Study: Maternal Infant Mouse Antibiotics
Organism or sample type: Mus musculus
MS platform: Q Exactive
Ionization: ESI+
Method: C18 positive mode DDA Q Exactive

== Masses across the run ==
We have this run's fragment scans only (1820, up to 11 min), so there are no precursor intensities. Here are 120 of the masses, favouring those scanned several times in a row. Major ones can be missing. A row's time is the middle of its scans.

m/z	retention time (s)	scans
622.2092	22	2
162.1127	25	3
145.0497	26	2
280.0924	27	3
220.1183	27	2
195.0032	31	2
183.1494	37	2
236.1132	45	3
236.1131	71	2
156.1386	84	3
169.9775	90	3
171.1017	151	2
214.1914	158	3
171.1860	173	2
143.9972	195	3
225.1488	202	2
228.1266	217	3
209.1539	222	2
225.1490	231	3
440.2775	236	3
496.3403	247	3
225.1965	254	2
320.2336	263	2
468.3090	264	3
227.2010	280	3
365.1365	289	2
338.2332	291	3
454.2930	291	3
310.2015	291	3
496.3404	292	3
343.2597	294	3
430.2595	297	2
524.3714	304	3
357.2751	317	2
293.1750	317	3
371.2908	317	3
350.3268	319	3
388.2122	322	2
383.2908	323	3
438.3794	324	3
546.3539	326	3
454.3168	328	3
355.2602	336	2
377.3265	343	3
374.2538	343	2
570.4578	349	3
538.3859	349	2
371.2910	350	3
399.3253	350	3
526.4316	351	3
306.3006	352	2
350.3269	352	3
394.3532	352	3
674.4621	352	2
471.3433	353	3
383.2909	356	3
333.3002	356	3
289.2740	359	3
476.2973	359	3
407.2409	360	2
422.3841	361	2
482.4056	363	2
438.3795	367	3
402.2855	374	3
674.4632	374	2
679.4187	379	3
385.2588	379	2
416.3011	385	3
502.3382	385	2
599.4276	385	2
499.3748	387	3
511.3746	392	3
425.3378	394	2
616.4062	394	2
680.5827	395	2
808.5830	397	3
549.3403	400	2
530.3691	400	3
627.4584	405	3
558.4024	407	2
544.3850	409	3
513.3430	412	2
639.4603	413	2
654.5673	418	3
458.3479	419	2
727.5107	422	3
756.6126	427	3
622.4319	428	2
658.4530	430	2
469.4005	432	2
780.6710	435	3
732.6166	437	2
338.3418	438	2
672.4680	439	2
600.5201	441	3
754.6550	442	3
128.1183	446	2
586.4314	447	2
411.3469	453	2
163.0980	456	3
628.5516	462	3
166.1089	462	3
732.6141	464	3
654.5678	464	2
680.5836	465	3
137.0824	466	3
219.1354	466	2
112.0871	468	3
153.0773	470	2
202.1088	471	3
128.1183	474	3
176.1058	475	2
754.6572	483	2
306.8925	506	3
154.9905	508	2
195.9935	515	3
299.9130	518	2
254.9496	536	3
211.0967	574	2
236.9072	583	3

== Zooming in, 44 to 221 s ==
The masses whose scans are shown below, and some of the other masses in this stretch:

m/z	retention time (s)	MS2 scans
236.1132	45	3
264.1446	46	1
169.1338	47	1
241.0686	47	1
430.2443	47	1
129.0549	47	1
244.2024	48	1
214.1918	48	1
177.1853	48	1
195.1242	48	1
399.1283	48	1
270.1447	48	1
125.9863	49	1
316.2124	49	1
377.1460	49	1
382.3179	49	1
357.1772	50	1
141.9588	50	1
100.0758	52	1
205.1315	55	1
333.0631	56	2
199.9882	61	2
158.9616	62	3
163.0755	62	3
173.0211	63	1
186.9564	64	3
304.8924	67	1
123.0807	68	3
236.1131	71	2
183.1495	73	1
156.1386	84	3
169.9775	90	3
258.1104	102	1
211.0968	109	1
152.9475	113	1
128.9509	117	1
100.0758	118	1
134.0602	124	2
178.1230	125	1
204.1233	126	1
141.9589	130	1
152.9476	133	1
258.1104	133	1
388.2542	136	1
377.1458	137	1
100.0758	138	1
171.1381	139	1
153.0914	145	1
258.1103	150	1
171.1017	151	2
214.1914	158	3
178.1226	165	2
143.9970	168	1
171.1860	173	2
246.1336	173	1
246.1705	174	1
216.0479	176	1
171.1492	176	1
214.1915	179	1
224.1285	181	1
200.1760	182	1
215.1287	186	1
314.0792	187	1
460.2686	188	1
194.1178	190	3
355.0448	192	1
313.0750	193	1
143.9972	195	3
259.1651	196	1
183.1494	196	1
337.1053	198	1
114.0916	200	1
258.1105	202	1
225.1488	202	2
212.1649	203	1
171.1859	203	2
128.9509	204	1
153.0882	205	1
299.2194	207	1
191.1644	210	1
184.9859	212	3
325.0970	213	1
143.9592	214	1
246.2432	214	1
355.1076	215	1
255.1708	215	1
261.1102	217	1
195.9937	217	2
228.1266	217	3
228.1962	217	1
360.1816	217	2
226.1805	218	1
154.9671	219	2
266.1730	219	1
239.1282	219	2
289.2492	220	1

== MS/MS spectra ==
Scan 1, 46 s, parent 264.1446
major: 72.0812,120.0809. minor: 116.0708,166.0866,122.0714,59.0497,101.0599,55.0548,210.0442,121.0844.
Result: Ion formula probably C11H22NO6+.
Assigned peaks: 55.0548: C4H7+; 59.0497: C3H7O+; 72.0812: C4H10N+; 101.0599: C5H9O2+; 116.0708: C5H10NO2+; 120.0809: C8H10N+; 166.0866: C9H12NO2+

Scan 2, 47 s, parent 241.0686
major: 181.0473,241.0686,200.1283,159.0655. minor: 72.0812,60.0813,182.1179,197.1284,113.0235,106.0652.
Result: Losses from the precursor: C2H4O2 to 181.0473. Low-mass fragments fit 159.0655 C7H11O4+, 113.0235 C5H5O3+, 106.0652 C7H8N+, 60.0813 C3H10N+.

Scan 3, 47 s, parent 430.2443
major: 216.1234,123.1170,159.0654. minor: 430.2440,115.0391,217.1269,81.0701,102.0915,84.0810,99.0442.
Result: [M+H]+ of C21H35NO8; a weak lead is COC(=O)CCC(=O)OCCN1C(C)(C)CC(OC(=O)CCC(=O)OC)CC1(C)C or something close to it.
Chance of each structure for C21H35NO8 [M+H]+: 0.46 COC(=O)CCC(=O)OCCN1C(C)(C)CC(OC(=O)CCC(=O)OC)CC1(C)C; 0.54 not listed
Assigned peaks: 81.0701: C6H9+; 84.0810: C5H10N+; 99.0442: C5H7O2+; 102.0915: C5H12NO+; 115.0391: C5H7O3+; 123.1170: C9H15+; 159.0654: C7H11O4+; 216.1234: C10H18NO4+; 430.2440: precursor

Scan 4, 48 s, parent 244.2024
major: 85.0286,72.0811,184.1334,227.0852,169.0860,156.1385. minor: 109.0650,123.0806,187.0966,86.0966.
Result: C12H26N3O2+; most likely C12H25N3O2 as [M+H]+. No structure assigned. This scan alone may not settle the call.
Chance of each structure for C12H25N3O2 [M+H]+: 0.10 CC(=O)NC(CC(C)C)C(=O)NCCCCN (in silico); 0.05 CCC(C)C(NC(C)=O)C(=O)NCCCCN (in silico); 0.85 not listed
Assigned peaks: 72.0811: C4H10N+; 85.0286: C4H5O2+; 86.0966: C5H12N+; 109.0650: C7H9O+; 123.0806: C8H11O+; 156.1385: C9H18NO+ (loss of C3H8N2O); 184.1334: C10H18NO2+ (loss of C2H8N2)

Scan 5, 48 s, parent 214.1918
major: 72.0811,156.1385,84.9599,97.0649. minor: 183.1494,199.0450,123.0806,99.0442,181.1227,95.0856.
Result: Ion formula probably C11H24N3O+. This ion alone may not settle the call.
Assigned peaks: 72.0811: C4H10N+; 95.0856: C7H11+; 97.0649: C6H9O+; 156.1385: C9H18NO+ (loss of C2H6N2); 183.1494: C10H19N2O+ (loss of CH5N)

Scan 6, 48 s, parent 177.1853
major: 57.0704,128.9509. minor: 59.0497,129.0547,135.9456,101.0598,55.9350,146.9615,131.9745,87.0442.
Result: Ion formula probably C10H25O2+.
Assigned peaks: 57.0704: C4H9+; 59.0497: C3H7O+

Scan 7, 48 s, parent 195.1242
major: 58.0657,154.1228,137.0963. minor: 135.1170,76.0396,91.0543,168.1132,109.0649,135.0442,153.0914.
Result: Losses from the precursor: HCN to 168.1132. Low-mass fragments fit 168.1132 C8H14N3O+, 154.1228 C9H16NO+, 153.0914 C9H13O2+, 137.0963 C9H13O+, 135.1170 C10H15+, 58.0657 C3H8N+.

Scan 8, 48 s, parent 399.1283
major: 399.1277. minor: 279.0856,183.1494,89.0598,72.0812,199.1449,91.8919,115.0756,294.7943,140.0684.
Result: [M+Na]+ of C17H20N4O6, probably Riboflavin, Cc1cc2nc3c(=O)[nH]c(=O)nc-3n(CC(O)C(O)C(O)CO)c2cc1C. This ion alone may not settle the call.
Assigned peaks: 72.0812: C4H10N+; 89.0598: C4H9O2+; 115.0756: C6H11O2+; 140.0684: C5H11NNaO2+; 279.0856: C13H12N4NaO2+; 399.1277: precursor

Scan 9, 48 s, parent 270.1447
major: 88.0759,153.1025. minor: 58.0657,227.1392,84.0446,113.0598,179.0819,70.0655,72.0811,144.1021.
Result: Losses from the precursor: HNCO to 227.1392, C3H9NO2 to 179.0819. Low-mass fragments fit 153.1025 C8H13N2O+, 144.1021 C7H14NO2+, 113.0598 C6H9O2+, 88.0759 C4H10NO+, 84.0446 C4H6NO+, 72.0811 C4H10N+, 70.0655 C4H8N+, 58.0657 C3H8N+. Tentative formulas, best first: C12H20N3O4+ 0.16.

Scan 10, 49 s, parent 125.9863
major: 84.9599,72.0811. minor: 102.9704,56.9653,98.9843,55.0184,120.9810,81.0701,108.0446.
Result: Probably not a sample metabolite as such: calcium adduct ion, CaC3H4NO2+.

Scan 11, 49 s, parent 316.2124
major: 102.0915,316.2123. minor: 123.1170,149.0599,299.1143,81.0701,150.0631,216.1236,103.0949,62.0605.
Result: C16H30NO5+; most likely C16H29NO5 as [M+H]+. No structure assigned. Likely class: Fatty Acyls.
Chance of each structure for C16H29NO5 [M+H]+: 0.11 COC(=O)CCC(=O)OCCN1C(C)(C)CC(O)CC1(C)C; 0.06 COC(=O)CCC(=O)OC1CC(C)(C)N(CCO)C(C)(C)C1 (in silico); 0.83 not listed
Assigned peaks: 62.0605: C2H8NO+; 81.0701: C6H9+; 102.0915: C5H12NO+; 123.1170: C9H15+; 149.0599: C9H9O2+; 216.1236: C10H18NO4+; 316.2123: precursor

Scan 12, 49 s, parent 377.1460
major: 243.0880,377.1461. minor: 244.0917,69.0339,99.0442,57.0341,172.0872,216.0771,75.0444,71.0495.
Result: Comes out with scan 8, and together they fit one molecule, C17H20N4O6, as [M+Na]+ there and [M+H]+ here. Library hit: Riboflavin; C17H20N4O6; [M+H]+; Cc1cc2nc3c(=O)[nH]c(=O)nc-3n(CC(O)C(O)C(O)CO)c2cc1C.
Assigned peaks: 57.0341: C3H5O+; 69.0339: C4H5O+; 71.0495: C4H7O+; 75.0444: C3H7O2+; 99.0442: C5H7O2+; 172.0872: C10H10N3+; 216.0771: C11H10N3O2+; 243.0880: C12H11N4O2+ from *n1c2nc(=O)[nH]c(=O)c-2nc2cc(C)c(C)cc21; 377.1461: precursor

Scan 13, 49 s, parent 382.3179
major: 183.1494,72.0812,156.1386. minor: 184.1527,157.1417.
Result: Low-mass fragments fit 156.1386 C9H18NO+, 72.0812 C4H10N+.

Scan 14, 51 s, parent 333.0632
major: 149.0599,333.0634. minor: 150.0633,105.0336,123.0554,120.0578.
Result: [M+Na]+ of C12H14N4O4S, probably Sulfadimethoxine, COc1cc(NS(=O)(=O)c2ccc(N)cc2)nc(OC)n1. Likely class: Benzene and substituted derivatives. This ion alone may not settle the call.
Assigned peaks: 105.0336: C7H5O+; 123.0554: C6H7N2O+; 149.0599: C9H9O2+; 333.0634: precursor

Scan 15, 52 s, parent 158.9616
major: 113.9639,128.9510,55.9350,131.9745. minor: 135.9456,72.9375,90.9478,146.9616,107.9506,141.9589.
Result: Reads as salt cluster ion.

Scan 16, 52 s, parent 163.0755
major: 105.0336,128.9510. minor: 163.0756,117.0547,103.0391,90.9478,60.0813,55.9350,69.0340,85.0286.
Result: The ion is C10H11O2+. Possibly formed in the source.

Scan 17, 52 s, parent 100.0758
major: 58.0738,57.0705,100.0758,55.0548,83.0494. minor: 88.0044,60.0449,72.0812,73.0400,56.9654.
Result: The ion is C5H10NO+.
Assigned peaks: 55.0548: C4H7+ (loss of CH3NO); 57.0705: C4H9+ (loss of HNCO); 83.0494: C5H7O+ (loss of NH3); 100.0758: precursor

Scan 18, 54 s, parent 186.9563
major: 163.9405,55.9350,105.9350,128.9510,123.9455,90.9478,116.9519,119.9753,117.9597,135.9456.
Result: Reads as inorganic or metal-containing ion.

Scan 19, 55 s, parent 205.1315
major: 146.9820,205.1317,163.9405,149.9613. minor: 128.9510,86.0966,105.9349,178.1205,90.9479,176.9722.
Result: The ion is C10H18N2NaO+. This ion alone may not settle the call. Some main peaks are unassigned, so the spectrum may be mixed.

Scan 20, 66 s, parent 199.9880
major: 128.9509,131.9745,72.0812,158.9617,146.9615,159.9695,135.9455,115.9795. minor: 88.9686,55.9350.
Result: Reads as inorganic or metal-containing ion.

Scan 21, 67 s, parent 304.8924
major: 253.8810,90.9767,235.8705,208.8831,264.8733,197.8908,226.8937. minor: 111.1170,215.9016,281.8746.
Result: Reads as inorganic or metal-containing ion.

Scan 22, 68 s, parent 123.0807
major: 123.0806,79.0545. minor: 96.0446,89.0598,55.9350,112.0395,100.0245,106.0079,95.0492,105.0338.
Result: C8H11O+; most likely C8H10O as [M+H]+. No structure assigned.

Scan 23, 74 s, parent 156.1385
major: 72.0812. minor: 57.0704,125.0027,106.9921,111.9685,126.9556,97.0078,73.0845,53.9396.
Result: C9H18NO+; most likely C9H17NO as [M+H]+. No structure assigned.
Assigned peaks: 57.0704: C4H9+ (loss of C5H9NO); 72.0812: C4H10N+ (loss of C5H8O)

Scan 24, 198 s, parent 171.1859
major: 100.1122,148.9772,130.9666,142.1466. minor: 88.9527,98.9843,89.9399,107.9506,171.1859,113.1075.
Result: C10H23N2+; most likely C10H22N2 as [M+H]+. No structure assigned. Some main peaks are unassigned, so the spectrum may be mixed.

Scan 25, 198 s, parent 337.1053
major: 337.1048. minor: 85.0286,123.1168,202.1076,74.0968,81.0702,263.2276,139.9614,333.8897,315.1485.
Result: Ion formula probably C18H18NaO5+. This scan alone may not settle the call.

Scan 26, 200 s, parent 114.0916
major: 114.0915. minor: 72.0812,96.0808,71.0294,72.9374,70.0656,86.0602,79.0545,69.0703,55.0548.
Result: C6H12NO+; most likely C6H11NO as [M+H]+. No structure assigned.
Chance of each structure for C6H11NO [M+H]+: 0.08 3-iminohexan-2-one, CCCC(=N)C(C)=O; 0.05 2-Acetylpyrrolidine, CC(=O)C1CCCN1; 0.03 5-iminohexan-2-one, CC(=N)CCC(C)=O; 0.84 not listed
Assigned peaks: 55.0548: C4H7+ (loss of C2H5NO); 69.0703: C5H9+ (loss of CH3NO); 70.0656: C4H8N+ (loss of C2H4O); 72.0812: C4H10N+ (loss of C2H2O); 79.0545: C6H7+ (loss of H2O + NH3); 86.0602: C4H8NO+ (loss of C2H4); 96.0808: C6H10N+ (loss of H2O); 114.0915: precursor

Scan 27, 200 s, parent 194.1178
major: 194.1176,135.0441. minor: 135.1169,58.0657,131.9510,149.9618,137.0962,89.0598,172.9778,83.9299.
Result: C11H16NO2+; most likely C11H15NO2 as [M+H]+. No structure assigned.
Assigned peaks: 58.0657: C3H8N+; 135.0441: C8H7O2+ (loss of C3H9N); 135.1169: C10H15+ (loss of CHNO2); 137.0962: C9H13O+ (loss of C2H3NO); 194.1176: precursor

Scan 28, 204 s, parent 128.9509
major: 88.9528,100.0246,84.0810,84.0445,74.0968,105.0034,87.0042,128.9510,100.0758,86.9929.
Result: Unknown.

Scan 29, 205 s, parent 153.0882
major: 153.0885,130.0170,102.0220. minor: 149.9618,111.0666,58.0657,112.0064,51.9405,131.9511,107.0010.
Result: Low-mass fragments fit 111.0666 C4H7N4+.

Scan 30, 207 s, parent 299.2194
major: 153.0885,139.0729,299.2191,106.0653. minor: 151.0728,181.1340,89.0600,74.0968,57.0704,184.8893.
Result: Low-mass fragments fit 106.0653 C7H8N+, 89.0600 C4H9O2+, 74.0968 C4H12N+, 57.0704 C4H9+.

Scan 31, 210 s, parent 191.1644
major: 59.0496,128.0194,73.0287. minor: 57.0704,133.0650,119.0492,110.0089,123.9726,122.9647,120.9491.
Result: C10H23O3+; most likely C10H22O3 as [M+H]+. No structure assigned.
Assigned peaks: 57.0704: C4H9+; 59.0496: C3H7O+; 73.0287: C3H5O2+

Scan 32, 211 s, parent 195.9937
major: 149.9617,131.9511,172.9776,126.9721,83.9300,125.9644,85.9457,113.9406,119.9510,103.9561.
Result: Reads as inorganic or metal-containing ion.

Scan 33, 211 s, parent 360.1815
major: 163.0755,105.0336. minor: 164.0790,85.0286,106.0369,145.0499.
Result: [M+NH4]+ of C20H22O5; best candidate, uncertain: Di(propylene glycol) dibenzoate, CC(COCC(C)OC(=O)c1ccccc1)OC(=O)c1ccccc1.
Chance of each structure for C20H22O5 [M+NH4]+: 0.62 Di(propylene glycol) dibenzoate, CC(COCC(C)OC(=O)c1ccccc1)OC(=O)c1ccccc1; 0.14 2-(2-benzoyloxypropoxy)propyl benzoate, CC(COC(=O)c1ccccc1)OCC(C)OC(=O)c1ccccc1; 0.06 2-(1-benzoyloxypropan-2-yloxy)propyl benzoate, CC(COC(=O)c1ccccc1)OC(C)COC(=O)c1ccccc1; 0.04 3-(3-benzoyloxypropoxy)propyl benzoate, O=C(OCCCOCCCOC(=O)c1ccccc1)c1ccccc1; 0.14 not listed
Assigned peaks: 105.0336: C7H5O+; 163.0755: C10H11O2+

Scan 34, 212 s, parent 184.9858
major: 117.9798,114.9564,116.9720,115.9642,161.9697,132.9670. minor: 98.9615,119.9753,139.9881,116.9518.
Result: Reads as inorganic or metal-containing ion.

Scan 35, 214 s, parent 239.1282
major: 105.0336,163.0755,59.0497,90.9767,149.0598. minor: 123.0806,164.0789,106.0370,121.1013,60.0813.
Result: Ion formula probably C13H19O4+.
Assigned peaks: 59.0497: C3H7O+; 105.0336: C7H5O+; 121.1013: C9H13+; 123.0806: C8H11O+; 149.0598: C9H9O2+ (loss of C4H10O2); 163.0755: C10H11O2+ (loss of C3H8O2)

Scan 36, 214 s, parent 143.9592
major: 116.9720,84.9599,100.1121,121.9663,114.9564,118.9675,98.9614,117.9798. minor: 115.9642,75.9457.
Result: Reads as inorganic or metal-containing ion.

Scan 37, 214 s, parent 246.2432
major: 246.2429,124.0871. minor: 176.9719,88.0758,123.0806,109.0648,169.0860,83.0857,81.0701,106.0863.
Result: Ion formula probably C14H32NO2+.

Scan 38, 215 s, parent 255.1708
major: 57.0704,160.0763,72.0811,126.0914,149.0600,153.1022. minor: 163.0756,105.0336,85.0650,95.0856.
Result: Low-mass fragments fit 153.1022 C8H13N2O+, 126.0914 C7H12NO+, 95.0856 C7H11+, 85.0650 C5H9O+, 72.0811 C4H10N+, 57.0704 C4H9+. Tentative formulas, best first: C13H23N2O3+ 0.48.

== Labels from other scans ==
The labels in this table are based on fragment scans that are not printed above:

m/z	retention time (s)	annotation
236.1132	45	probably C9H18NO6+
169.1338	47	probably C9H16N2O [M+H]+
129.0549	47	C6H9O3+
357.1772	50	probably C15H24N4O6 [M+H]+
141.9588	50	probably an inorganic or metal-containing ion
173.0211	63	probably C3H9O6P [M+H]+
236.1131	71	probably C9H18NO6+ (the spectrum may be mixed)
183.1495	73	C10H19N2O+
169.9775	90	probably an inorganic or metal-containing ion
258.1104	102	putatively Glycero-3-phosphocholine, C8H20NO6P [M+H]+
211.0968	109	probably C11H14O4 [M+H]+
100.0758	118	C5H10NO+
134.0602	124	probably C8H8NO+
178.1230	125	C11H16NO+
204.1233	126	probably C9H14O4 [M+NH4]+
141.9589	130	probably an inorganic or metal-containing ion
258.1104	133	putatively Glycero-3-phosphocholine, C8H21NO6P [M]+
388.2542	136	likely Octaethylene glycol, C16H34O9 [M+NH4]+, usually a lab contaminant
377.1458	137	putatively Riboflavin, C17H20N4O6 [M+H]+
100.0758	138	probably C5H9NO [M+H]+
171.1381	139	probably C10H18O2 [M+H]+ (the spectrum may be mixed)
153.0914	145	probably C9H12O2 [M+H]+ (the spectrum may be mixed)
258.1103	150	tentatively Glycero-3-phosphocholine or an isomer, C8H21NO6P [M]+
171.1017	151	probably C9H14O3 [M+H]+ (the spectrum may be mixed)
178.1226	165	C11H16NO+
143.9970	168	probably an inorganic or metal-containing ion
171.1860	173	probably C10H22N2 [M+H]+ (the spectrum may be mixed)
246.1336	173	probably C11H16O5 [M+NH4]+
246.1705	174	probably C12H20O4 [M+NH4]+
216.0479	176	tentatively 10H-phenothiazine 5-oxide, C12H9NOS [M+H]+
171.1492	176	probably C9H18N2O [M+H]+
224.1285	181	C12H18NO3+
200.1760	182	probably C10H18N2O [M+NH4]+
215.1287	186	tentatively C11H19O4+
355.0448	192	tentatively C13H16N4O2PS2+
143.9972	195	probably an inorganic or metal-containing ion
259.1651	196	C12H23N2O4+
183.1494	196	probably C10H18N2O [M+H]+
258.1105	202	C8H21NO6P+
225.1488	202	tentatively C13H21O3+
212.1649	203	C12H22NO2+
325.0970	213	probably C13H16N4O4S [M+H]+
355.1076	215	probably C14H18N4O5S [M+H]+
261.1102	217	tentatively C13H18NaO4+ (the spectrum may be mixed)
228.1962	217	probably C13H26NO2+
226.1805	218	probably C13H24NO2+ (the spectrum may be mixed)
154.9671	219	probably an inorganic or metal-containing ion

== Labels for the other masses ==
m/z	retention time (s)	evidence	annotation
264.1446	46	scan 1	tentatively C11H22NO6+
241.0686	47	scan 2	unlabelled
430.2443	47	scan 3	tentatively COC(=O)CCC(=O)OCCN1C(C)(C)CC(OC(=O)CCC(=O)OC)CC1(C)C or an isomer, C21H35NO8 [M+H]+, usually a lab contaminant
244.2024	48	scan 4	probably C12H25N3O2 [M+H]+
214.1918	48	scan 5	tentatively C11H24N3O+
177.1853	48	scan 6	tentatively C10H25O2+
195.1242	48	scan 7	unlabelled
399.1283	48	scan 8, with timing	probably [M+Na]+ of the molecule that gives 377.1460 (putatively Riboflavin)
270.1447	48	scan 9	unlabelled
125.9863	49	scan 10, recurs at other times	probably a calcium adduct ion (perhaps background, or a peak's tail)
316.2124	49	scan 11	probably C16H29NO5 [M+H]+
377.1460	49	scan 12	putatively Riboflavin, C17H20N4O6 [M+H]+
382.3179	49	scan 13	unlabelled
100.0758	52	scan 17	C5H10NO+
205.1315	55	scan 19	probably C10H18N2NaO+ (the spectrum may be mixed)
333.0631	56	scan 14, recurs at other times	likely Sulfadimethoxine, C12H14N4O4S [M+Na]+, often an added standard (perhaps background, or a peak's tail)
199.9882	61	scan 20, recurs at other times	probably an inorganic or metal-containing ion (perhaps background, or a peak's tail)
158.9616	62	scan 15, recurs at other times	probably a salt cluster ion (perhaps background, or a peak's tail)
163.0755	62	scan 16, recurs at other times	probably C10H11O2+ (perhaps background, or a peak's tail)
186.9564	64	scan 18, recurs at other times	probably an inorganic or metal-containing ion (perhaps background, or a peak's tail)
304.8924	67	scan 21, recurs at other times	probably an inorganic or metal-containing ion (perhaps background, or a peak's tail)
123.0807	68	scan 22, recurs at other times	probably C8H10O [M+H]+ (perhaps background, or a peak's tail)
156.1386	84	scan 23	probably C9H17NO [M+H]+
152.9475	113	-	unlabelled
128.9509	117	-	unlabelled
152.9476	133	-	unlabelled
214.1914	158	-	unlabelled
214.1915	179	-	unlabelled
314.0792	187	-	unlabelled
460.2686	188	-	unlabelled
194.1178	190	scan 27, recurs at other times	probably C11H15NO2 [M+H]+ (perhaps background, or a peak's tail)
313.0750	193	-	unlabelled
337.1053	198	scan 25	tentatively C18H18NaO5+
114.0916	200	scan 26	probably C6H11NO [M+H]+
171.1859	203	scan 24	probably C10H22N2 [M+H]+ (the spectrum may be mixed)
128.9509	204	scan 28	unlabelled
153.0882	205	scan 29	unlabelled
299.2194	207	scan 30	unlabelled
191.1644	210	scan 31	probably C10H22O3 [M+H]+
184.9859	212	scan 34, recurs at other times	probably an inorganic or metal-containing ion (perhaps background, or a peak's tail)
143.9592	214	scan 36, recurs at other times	probably an inorganic or metal-containing ion (perhaps background, or a peak's tail)
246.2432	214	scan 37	tentatively C14H32NO2+
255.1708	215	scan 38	unlabelled
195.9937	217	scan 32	probably an inorganic or metal-containing ion
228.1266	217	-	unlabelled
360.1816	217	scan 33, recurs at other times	tentatively Di(propylene glycol) dibenzoate, C20H22O5 [M+NH4]+, usually a lab contaminant (perhaps background, or a peak's tail)
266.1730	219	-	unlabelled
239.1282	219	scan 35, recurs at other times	tentatively C13H19O4+ (perhaps background, or a peak's tail)
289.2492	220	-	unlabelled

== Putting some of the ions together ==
- At 49 s, 2 masses probably come from one molecule, putatively Riboflavin (C17H20N4O6): 377.1460 [M+H]+ and 399.1283 [M+Na]+.